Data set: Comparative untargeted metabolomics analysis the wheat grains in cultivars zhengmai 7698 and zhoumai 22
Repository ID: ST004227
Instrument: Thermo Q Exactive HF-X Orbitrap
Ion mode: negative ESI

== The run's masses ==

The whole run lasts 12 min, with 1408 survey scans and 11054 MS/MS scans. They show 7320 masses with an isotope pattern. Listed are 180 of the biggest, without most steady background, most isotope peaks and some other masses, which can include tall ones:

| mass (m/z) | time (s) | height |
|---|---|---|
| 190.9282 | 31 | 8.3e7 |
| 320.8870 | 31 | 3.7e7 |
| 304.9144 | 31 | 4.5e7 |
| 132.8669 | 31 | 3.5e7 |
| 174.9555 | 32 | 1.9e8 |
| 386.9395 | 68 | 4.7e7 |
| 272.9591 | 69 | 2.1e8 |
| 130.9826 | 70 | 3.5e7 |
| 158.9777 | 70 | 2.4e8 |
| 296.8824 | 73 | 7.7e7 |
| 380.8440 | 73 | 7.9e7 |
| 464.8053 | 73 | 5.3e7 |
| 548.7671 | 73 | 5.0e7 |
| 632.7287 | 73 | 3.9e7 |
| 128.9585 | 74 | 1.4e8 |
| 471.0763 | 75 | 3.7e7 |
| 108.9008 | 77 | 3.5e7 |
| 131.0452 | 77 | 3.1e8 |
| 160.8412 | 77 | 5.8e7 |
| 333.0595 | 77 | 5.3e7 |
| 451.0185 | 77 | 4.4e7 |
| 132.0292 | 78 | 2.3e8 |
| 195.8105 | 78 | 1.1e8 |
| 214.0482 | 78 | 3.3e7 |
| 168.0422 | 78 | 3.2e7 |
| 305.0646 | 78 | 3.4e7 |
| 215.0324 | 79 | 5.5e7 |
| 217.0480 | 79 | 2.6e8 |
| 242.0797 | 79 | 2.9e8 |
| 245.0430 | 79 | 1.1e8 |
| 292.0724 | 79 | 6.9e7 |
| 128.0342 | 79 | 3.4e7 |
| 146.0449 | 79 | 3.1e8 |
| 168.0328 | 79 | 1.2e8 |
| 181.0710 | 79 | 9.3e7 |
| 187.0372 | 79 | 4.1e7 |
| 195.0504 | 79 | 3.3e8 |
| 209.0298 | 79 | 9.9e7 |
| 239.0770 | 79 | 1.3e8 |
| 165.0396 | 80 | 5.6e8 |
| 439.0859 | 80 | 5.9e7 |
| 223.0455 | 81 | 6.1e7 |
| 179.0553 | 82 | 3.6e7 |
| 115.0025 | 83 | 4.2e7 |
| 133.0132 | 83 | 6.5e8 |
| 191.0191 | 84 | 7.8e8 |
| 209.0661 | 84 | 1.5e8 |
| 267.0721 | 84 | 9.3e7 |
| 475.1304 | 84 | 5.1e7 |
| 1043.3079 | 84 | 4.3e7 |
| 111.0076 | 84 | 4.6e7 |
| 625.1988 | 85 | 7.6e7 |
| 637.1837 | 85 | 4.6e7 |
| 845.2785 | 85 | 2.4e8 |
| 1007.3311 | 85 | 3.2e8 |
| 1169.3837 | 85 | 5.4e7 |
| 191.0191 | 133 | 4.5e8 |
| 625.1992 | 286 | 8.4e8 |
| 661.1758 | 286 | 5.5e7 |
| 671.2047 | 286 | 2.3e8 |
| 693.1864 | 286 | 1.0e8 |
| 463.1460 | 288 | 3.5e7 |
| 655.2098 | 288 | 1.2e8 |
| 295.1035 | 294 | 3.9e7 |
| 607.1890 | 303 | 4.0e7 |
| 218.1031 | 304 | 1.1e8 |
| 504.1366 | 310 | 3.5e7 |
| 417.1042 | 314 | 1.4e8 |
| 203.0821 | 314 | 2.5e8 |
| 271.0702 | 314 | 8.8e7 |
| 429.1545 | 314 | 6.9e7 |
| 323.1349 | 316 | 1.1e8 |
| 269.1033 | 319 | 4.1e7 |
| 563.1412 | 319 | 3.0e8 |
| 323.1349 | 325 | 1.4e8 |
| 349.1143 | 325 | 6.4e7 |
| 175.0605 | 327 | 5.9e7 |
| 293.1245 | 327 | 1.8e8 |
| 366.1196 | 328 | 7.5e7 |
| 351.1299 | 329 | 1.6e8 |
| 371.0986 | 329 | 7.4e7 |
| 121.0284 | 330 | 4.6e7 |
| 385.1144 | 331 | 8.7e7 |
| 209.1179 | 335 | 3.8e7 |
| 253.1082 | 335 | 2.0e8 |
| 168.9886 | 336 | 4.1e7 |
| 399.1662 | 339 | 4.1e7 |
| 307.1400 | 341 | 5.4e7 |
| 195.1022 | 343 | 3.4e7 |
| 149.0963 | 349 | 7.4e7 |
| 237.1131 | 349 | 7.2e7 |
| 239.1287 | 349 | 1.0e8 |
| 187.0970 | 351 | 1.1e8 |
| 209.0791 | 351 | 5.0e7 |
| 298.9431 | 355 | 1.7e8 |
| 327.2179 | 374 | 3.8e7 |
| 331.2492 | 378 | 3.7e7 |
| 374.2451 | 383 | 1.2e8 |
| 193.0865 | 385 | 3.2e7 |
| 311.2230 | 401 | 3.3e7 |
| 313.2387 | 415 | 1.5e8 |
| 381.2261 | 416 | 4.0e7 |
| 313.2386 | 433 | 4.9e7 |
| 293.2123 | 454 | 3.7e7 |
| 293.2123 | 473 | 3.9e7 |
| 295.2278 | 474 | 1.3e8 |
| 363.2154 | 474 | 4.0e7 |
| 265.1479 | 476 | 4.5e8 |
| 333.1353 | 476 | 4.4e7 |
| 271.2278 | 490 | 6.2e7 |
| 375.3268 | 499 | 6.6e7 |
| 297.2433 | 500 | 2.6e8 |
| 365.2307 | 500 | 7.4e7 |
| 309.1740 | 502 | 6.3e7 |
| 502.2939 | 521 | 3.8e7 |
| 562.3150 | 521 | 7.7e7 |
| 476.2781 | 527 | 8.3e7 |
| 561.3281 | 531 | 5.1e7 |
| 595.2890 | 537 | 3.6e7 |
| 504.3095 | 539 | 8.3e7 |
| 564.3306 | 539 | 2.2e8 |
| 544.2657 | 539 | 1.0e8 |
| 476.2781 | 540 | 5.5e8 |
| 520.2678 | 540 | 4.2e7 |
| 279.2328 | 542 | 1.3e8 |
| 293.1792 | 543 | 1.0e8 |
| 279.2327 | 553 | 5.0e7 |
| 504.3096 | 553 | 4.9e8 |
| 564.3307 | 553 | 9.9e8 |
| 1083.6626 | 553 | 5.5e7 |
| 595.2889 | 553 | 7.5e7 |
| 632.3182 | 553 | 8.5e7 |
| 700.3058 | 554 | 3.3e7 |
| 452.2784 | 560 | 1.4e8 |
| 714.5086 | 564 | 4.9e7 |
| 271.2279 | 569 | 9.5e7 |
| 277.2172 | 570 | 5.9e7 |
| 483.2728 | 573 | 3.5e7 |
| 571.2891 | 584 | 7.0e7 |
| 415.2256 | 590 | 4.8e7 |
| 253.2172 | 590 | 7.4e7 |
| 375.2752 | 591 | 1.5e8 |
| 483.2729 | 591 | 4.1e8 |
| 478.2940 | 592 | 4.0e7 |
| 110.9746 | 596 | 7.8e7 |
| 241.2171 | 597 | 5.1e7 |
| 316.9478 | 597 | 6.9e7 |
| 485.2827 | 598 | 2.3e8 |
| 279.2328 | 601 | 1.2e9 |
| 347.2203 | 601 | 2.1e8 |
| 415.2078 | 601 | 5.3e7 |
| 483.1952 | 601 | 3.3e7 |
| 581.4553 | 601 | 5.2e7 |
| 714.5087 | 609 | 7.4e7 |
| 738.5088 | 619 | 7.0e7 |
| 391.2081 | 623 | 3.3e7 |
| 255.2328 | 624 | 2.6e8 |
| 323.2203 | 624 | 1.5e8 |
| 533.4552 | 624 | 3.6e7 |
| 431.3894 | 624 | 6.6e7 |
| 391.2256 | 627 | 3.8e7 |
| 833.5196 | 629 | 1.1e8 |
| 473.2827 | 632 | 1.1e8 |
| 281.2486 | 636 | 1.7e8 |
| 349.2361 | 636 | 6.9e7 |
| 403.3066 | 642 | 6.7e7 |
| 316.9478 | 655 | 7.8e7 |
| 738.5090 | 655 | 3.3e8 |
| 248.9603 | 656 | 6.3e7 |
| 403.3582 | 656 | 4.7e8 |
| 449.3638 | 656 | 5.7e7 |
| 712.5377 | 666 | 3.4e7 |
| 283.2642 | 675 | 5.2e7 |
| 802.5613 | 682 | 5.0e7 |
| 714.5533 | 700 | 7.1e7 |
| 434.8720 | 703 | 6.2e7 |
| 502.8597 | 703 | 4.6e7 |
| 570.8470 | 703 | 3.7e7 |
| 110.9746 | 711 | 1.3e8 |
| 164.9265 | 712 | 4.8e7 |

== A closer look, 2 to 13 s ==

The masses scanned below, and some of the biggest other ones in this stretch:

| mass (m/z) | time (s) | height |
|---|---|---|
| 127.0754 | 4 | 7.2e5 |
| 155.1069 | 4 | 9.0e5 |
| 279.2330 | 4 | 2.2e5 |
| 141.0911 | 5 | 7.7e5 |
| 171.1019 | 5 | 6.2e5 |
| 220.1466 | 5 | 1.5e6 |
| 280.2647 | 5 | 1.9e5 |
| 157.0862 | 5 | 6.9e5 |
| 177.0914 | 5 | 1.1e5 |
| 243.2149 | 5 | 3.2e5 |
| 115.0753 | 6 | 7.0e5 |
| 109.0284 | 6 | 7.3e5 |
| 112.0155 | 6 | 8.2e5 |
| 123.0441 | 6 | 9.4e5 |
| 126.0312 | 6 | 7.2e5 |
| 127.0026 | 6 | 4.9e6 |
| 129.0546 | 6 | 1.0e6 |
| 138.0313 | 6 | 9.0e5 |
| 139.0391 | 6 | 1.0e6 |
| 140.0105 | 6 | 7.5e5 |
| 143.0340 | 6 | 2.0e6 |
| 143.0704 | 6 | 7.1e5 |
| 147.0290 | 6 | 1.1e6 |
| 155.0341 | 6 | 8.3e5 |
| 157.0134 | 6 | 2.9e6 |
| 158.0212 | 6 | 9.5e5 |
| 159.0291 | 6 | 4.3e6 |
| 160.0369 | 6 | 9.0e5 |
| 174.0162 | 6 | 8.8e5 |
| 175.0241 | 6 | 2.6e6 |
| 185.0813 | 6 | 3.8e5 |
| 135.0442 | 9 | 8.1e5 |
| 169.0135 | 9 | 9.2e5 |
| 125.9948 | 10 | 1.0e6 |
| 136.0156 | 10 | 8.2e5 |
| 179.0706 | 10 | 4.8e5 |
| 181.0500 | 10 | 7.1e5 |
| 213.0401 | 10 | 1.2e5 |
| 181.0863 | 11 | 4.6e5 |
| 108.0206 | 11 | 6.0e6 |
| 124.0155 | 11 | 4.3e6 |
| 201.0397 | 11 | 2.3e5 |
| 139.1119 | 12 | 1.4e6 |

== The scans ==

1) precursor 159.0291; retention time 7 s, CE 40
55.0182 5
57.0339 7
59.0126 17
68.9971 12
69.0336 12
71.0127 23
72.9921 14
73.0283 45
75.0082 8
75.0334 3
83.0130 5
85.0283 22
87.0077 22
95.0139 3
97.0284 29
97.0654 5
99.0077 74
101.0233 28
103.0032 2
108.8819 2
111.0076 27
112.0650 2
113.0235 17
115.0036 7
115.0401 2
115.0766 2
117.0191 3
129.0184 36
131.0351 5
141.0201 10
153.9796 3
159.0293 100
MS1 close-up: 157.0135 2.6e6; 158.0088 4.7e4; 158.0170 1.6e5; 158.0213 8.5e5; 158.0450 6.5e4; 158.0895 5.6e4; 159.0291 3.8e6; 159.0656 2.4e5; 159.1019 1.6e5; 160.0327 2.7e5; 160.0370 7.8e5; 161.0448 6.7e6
Ion formula C6H7O5-; adduct and structure open.
Peaks:
159.0293 C6H7O5- precursor
129.0184 C5H5O4- (CH2O lost)
115.0036 C4H3O4- (C2H4O lost)
113.0235 C5H5O3- (CH2O2 lost)
111.0076 C5H3O3- (CH4O2 lost)
101.0233 C4H5O3- (C2H2O2 lost)
99.0077 C4H3O3- (C2H4O2 lost)
97.0284 C5H5O2- (CH2O3 lost)
95.0139 C5H3O2- (CH2O2 + H2O lost)
87.0077 C3H3O3- (C3H4O2 lost)
85.0283 C4H5O2- (C2H2O3 lost)
83.0130 C4H3O2- (C2H4O3 lost)
75.0082 C2H3O3- (C4H4O2 lost)
73.0283 C3H5O2- (C3H2O3 lost)
72.9921 C2HO3- (C4H6O2 lost)
71.0127 C3H3O2- (C3H4O3 lost)
69.0336 C4H5O- (C2H2O4 lost)
68.9971 C3HO2- (C3H6O3 lost)
59.0126 C2H3O2- (C4H4O3 lost)
57.0339 C3H5O- (C3H2O4 lost)
55.0182 C3H3O- (C3H4O4 lost)

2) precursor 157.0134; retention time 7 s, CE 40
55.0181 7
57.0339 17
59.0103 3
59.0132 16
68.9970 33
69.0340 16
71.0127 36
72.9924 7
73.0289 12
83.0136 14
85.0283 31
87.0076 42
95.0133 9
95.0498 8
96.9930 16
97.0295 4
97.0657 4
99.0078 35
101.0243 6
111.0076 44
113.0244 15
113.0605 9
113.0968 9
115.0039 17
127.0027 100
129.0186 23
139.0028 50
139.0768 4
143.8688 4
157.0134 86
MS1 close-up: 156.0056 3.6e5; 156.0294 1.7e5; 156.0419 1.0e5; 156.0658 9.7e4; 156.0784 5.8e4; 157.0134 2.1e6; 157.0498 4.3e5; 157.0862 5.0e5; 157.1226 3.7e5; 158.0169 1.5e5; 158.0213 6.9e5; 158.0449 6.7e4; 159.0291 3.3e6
Ion formula C6H5O5-; adduct and structure open.
Peaks:
157.0134 C6H5O5- precursor
129.0186 C5H5O4- (CO lost)
127.0027 C5H3O4- (CH2O lost)
113.0244 C5H5O3- (CO2 lost)
111.0076 C5H3O3- (CH2O2 lost)
101.0243 C4H5O3- (C2O2 lost)
99.0078 C4H3O3- (C2H2O2 lost)
96.9930 C4HO3- (C2H4O2 lost)
95.0133 C5H3O2- (CH2O3 lost)
87.0076 C3H3O3- (C3H2O2 lost)
85.0283 C4H5O2- (C2O3 lost)
83.0136 C4H3O2- (C2H2O3 lost)
73.0289 C3H5O2- (C3O3 lost)
72.9924 C2HO3- (C4H4O2 lost)
71.0127 C3H3O2- (C3H2O3 lost)
69.0340 C4H5O- (C2O4 lost)
68.9970 C3HO2- (C3H4O3 lost)
59.0132 C2H3O2- (C4H2O3 lost)
57.0339 C3H5O- (C3O4 lost)
55.0181 C3H3O- (C3H2O4 lost)

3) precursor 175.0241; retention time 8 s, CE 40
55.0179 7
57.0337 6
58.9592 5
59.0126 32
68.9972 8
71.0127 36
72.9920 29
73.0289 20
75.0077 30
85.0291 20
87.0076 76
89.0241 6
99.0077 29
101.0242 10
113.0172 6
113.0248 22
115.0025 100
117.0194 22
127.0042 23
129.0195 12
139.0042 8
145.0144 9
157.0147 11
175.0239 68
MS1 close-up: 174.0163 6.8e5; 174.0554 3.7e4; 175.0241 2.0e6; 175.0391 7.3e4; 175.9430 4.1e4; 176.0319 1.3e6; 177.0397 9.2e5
Ion formula C6H7O6-; adduct and structure open.
Peaks:
175.0239 C6H7O6- precursor
117.0194 C4H5O4- (C2H2O2 lost)
115.0025 C4H3O4- (C2H4O2 lost)
101.0242 C4H5O3- (C2H2O3 lost)
99.0077 C4H3O3- (C2H4O3 lost)
89.0241 C3H5O3- (C3H2O3 lost)
87.0076 C3H3O3- (C3H4O3 lost)
85.0291 C4H5O2- (C2H2O4 lost)
75.0077 C2H3O3- (C4H4O3 lost)
73.0289 C3H5O2- (C3H2O4 lost)
72.9920 C2HO3- (C4H6O3 lost)
71.0127 C3H3O2- (C3H4O4 lost)
68.9972 C3HO2- (C3H6O4 lost)
59.0126 C2H3O2- (C4H4O4 lost)
57.0337 C3H5O- (C3H2O5 lost)
55.0179 C3H3O- (C3H4O5 lost)

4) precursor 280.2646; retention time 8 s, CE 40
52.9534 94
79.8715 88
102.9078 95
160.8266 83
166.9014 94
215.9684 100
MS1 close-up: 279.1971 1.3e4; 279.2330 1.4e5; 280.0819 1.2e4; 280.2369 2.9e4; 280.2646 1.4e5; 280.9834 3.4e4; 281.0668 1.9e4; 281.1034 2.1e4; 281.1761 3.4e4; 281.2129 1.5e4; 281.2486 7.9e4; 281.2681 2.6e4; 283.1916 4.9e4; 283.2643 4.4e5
Ion formula probably C18H34NO-. Much of the strong signal is not assigned to this ion.

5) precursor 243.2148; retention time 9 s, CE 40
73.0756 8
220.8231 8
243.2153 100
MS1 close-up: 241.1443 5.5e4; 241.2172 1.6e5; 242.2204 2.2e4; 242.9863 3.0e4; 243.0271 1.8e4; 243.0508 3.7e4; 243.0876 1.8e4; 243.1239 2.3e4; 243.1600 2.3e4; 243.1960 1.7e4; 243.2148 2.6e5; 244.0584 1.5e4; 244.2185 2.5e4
Ion formula probably C15H29O2-. What was isolated is the M+2 isotope of that ion.

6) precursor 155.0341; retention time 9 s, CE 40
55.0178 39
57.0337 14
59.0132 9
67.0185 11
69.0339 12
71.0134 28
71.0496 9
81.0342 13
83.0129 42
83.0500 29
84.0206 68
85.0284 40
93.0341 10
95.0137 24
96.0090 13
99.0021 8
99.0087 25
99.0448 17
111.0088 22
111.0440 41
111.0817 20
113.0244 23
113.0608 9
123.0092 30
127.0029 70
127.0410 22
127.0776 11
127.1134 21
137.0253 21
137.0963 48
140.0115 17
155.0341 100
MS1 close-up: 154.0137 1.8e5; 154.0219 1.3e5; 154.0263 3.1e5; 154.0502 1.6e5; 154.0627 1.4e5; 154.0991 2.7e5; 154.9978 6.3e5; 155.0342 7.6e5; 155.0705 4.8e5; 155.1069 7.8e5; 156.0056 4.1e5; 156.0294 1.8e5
Ion formula C7H7O4-; adduct and structure open.
Peaks:
155.0341 C7H7O4- precursor
127.0029 C5H3O4- (C2H4 lost)
113.0244 C5H5O3- (C2H2O lost)
111.0440 C6H7O2- (CO2 lost)
111.0088 C5H3O3- (C2H4O lost)
99.0448 C5H7O2- (C2O2 lost)
99.0087 C4H3O3- (C3H4O lost)
95.0137 C5H3O2- (C2H4O2 lost)
93.0341 C6H5O- (CH2O3 lost)
85.0284 C4H5O2- (C3H2O2 lost)
83.0500 C5H7O- (C2O3 lost)
83.0129 C4H3O2- (C3H4O2 lost)
81.0342 C5H5O- (C2H2O3 lost)
71.0496 C4H7O- (C3O3 lost)
71.0134 C3H3O2- (C4H4O2 lost)
69.0339 C4H5O- (C3H2O3 lost)
67.0185 C4H3O- (C3H4O3 lost)
59.0132 C2H3O2- (C5H4O2 lost)
57.0337 C3H5O- (C4H2O3 lost)
55.0178 C3H3O- (C4H4O3 lost)

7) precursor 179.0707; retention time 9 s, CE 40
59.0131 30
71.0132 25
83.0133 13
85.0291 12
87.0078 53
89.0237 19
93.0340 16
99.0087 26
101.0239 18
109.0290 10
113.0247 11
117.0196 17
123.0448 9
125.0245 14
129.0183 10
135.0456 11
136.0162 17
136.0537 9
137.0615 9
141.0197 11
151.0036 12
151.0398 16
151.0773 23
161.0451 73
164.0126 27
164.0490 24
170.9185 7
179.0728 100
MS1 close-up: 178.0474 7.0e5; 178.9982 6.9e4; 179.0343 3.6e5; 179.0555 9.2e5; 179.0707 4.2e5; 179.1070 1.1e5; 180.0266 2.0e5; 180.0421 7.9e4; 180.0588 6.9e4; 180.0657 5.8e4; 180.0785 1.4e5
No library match. No formula scored well. The spectrum may be mixed.

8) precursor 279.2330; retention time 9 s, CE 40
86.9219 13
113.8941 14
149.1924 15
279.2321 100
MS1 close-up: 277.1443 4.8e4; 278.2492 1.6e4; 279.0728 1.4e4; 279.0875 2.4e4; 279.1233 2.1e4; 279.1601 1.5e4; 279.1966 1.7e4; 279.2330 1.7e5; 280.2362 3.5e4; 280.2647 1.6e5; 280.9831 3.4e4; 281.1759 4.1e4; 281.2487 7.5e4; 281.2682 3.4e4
Ion formula probably C18H31O2-.

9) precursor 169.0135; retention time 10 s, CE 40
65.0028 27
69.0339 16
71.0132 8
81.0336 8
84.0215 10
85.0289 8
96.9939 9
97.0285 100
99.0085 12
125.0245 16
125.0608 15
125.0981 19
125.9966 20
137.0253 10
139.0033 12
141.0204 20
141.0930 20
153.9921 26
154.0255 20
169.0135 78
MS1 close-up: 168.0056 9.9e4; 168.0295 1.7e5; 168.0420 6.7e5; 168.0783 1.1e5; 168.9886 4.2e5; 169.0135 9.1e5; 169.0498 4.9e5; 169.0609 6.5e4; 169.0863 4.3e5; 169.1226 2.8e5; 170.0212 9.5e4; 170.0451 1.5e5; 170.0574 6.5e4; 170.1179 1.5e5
Ion formula C7H5O5-; adduct and structure open.
Peaks:
169.0135 C7H5O5- precursor
125.0245 C6H5O3- (CO2 lost)
99.0085 C4H3O3- (C3H2O2 lost)
97.0285 C5H5O2- (C2O3 lost)
85.0289 C4H5O2- (C3O3 lost)
81.0336 C5H5O- (C2O4 lost)
71.0132 C3H3O2- (C4H2O3 lost)
69.0339 C4H5O- (C3O4 lost)
65.0028 C4HO- (C3H4O4 lost)

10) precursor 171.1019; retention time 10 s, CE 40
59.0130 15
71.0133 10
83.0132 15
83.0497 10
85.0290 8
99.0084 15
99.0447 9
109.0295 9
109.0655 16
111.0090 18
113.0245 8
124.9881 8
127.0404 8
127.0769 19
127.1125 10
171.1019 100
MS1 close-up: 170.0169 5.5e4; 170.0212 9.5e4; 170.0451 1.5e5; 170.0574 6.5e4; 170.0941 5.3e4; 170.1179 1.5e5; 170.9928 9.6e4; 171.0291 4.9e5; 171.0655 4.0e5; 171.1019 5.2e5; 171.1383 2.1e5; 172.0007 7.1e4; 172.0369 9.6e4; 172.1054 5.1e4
Ion formula probably C9H15O3-. The spectrum may be mixed.
Peaks:
171.1019 C9H15O3- precursor
127.1125 C8H15O- (CO2 lost)
113.0245 C5H5O3- (C4H10 lost)
109.0655 C7H9O- (C2H6O2 lost)
109.0295 C6H5O2-
99.0447 C5H7O2- (C4H8O lost)
99.0084 C4H3O3- (C5H12 lost)
85.0290 C4H5O2- (C5H10O lost)
83.0497 C5H7O- (C4H8O2 lost)
83.0132 C4H3O2- (C5H12O lost)
71.0133 C3H3O2- (C6H12O lost)
59.0130 C2H3O2- (C7H12O lost)

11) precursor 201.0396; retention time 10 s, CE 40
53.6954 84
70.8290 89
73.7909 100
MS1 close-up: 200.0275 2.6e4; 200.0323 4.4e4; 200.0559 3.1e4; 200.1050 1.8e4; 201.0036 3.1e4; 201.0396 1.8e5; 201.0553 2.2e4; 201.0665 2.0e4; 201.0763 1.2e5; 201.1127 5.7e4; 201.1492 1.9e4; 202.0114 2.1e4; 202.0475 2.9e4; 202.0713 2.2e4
Ion formula probably C8H9O6-. This ion alone may not settle the call. Much of the strong signal is not assigned to this ion. The spectrum may be mixed.

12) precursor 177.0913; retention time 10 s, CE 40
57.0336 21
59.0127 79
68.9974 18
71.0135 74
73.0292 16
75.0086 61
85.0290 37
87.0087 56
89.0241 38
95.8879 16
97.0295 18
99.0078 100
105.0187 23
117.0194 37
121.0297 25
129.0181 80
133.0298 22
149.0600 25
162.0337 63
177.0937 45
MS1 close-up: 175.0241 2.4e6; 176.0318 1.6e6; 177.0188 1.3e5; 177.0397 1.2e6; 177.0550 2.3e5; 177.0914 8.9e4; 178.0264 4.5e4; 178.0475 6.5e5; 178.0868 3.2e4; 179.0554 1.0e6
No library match. No formula scored well. The spectrum may be mixed.

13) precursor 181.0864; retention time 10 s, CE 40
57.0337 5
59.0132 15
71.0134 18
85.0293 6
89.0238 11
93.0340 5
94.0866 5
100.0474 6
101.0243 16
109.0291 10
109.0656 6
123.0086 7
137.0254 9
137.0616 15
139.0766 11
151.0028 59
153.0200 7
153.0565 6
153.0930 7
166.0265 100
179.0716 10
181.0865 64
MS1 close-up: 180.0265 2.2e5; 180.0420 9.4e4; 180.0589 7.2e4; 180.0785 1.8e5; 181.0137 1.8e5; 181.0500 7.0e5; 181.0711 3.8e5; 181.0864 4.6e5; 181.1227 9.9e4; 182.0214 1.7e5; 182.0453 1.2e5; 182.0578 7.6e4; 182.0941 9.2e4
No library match. No formula scored well. The spectrum may be mixed.

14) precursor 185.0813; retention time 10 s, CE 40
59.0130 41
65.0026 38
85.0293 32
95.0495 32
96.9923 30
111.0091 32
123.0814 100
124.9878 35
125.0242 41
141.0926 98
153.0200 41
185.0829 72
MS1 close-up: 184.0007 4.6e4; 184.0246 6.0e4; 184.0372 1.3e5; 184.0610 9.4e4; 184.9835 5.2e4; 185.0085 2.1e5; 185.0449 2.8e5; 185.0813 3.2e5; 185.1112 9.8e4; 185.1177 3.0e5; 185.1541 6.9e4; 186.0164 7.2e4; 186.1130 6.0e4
Ion formula probably C9H13O4-. The spectrum may be mixed.
Peaks:
125.0242 C6H5O3- (C3H8O lost)
123.0814 C8H11O- (CH2O3 lost)
96.9923 C4HO3- (C5H12O lost)
95.0495 C6H7O- (C3H6O3 lost)
85.0293 C4H5O2- (C5H8O2 lost)
65.0026 C4HO- (C5H12O3 lost)
59.0130 C2H3O2- (C7H10O2 lost)

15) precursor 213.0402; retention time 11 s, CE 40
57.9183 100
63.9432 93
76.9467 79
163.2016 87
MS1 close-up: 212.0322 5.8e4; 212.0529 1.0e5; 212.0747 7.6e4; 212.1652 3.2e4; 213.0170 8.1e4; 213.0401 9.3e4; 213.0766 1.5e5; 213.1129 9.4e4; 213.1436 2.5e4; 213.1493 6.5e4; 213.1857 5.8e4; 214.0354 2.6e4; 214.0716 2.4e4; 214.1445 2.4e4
Ion formula probably C9H9O6-. The spectrum may be mixed.

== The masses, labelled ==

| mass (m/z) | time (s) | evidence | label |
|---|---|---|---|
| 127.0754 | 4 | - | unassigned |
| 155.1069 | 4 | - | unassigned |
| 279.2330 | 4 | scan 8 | tentatively C18H31O2- |
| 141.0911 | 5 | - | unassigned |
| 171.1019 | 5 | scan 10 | tentatively C9H15O3- (the spectrum may be mixed) |
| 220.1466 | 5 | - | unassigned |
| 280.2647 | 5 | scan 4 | tentatively C18H34NO- (the spectrum may be mixed) |
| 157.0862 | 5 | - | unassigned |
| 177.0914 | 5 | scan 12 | unassigned |
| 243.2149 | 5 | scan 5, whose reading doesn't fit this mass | unassigned |
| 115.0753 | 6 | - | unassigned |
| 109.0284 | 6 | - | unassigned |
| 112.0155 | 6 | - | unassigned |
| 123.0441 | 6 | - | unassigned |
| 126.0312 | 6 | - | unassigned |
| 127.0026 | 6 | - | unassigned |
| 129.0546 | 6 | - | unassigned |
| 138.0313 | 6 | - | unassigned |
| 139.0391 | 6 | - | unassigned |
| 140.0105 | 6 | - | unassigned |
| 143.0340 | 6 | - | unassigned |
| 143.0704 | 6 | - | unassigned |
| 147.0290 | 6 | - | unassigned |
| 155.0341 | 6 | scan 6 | C7H7O4- |
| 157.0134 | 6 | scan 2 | C6H5O5- |
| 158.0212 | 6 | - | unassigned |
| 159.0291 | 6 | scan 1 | C6H7O5- |
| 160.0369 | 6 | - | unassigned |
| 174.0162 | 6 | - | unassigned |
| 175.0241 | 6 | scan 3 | C6H7O6- |
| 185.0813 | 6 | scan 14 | tentatively C9H13O4- (the spectrum may be mixed) |
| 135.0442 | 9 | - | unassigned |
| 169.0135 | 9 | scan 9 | C7H5O5- |
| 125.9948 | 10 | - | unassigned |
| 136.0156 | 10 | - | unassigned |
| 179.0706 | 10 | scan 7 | unassigned |
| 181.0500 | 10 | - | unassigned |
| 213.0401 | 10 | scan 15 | tentatively C9H9O6- (the spectrum may be mixed) |
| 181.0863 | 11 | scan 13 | unassigned |
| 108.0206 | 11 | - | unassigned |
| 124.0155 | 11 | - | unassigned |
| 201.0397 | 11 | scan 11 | tentatively C8H9O6- (the spectrum may be mixed) |
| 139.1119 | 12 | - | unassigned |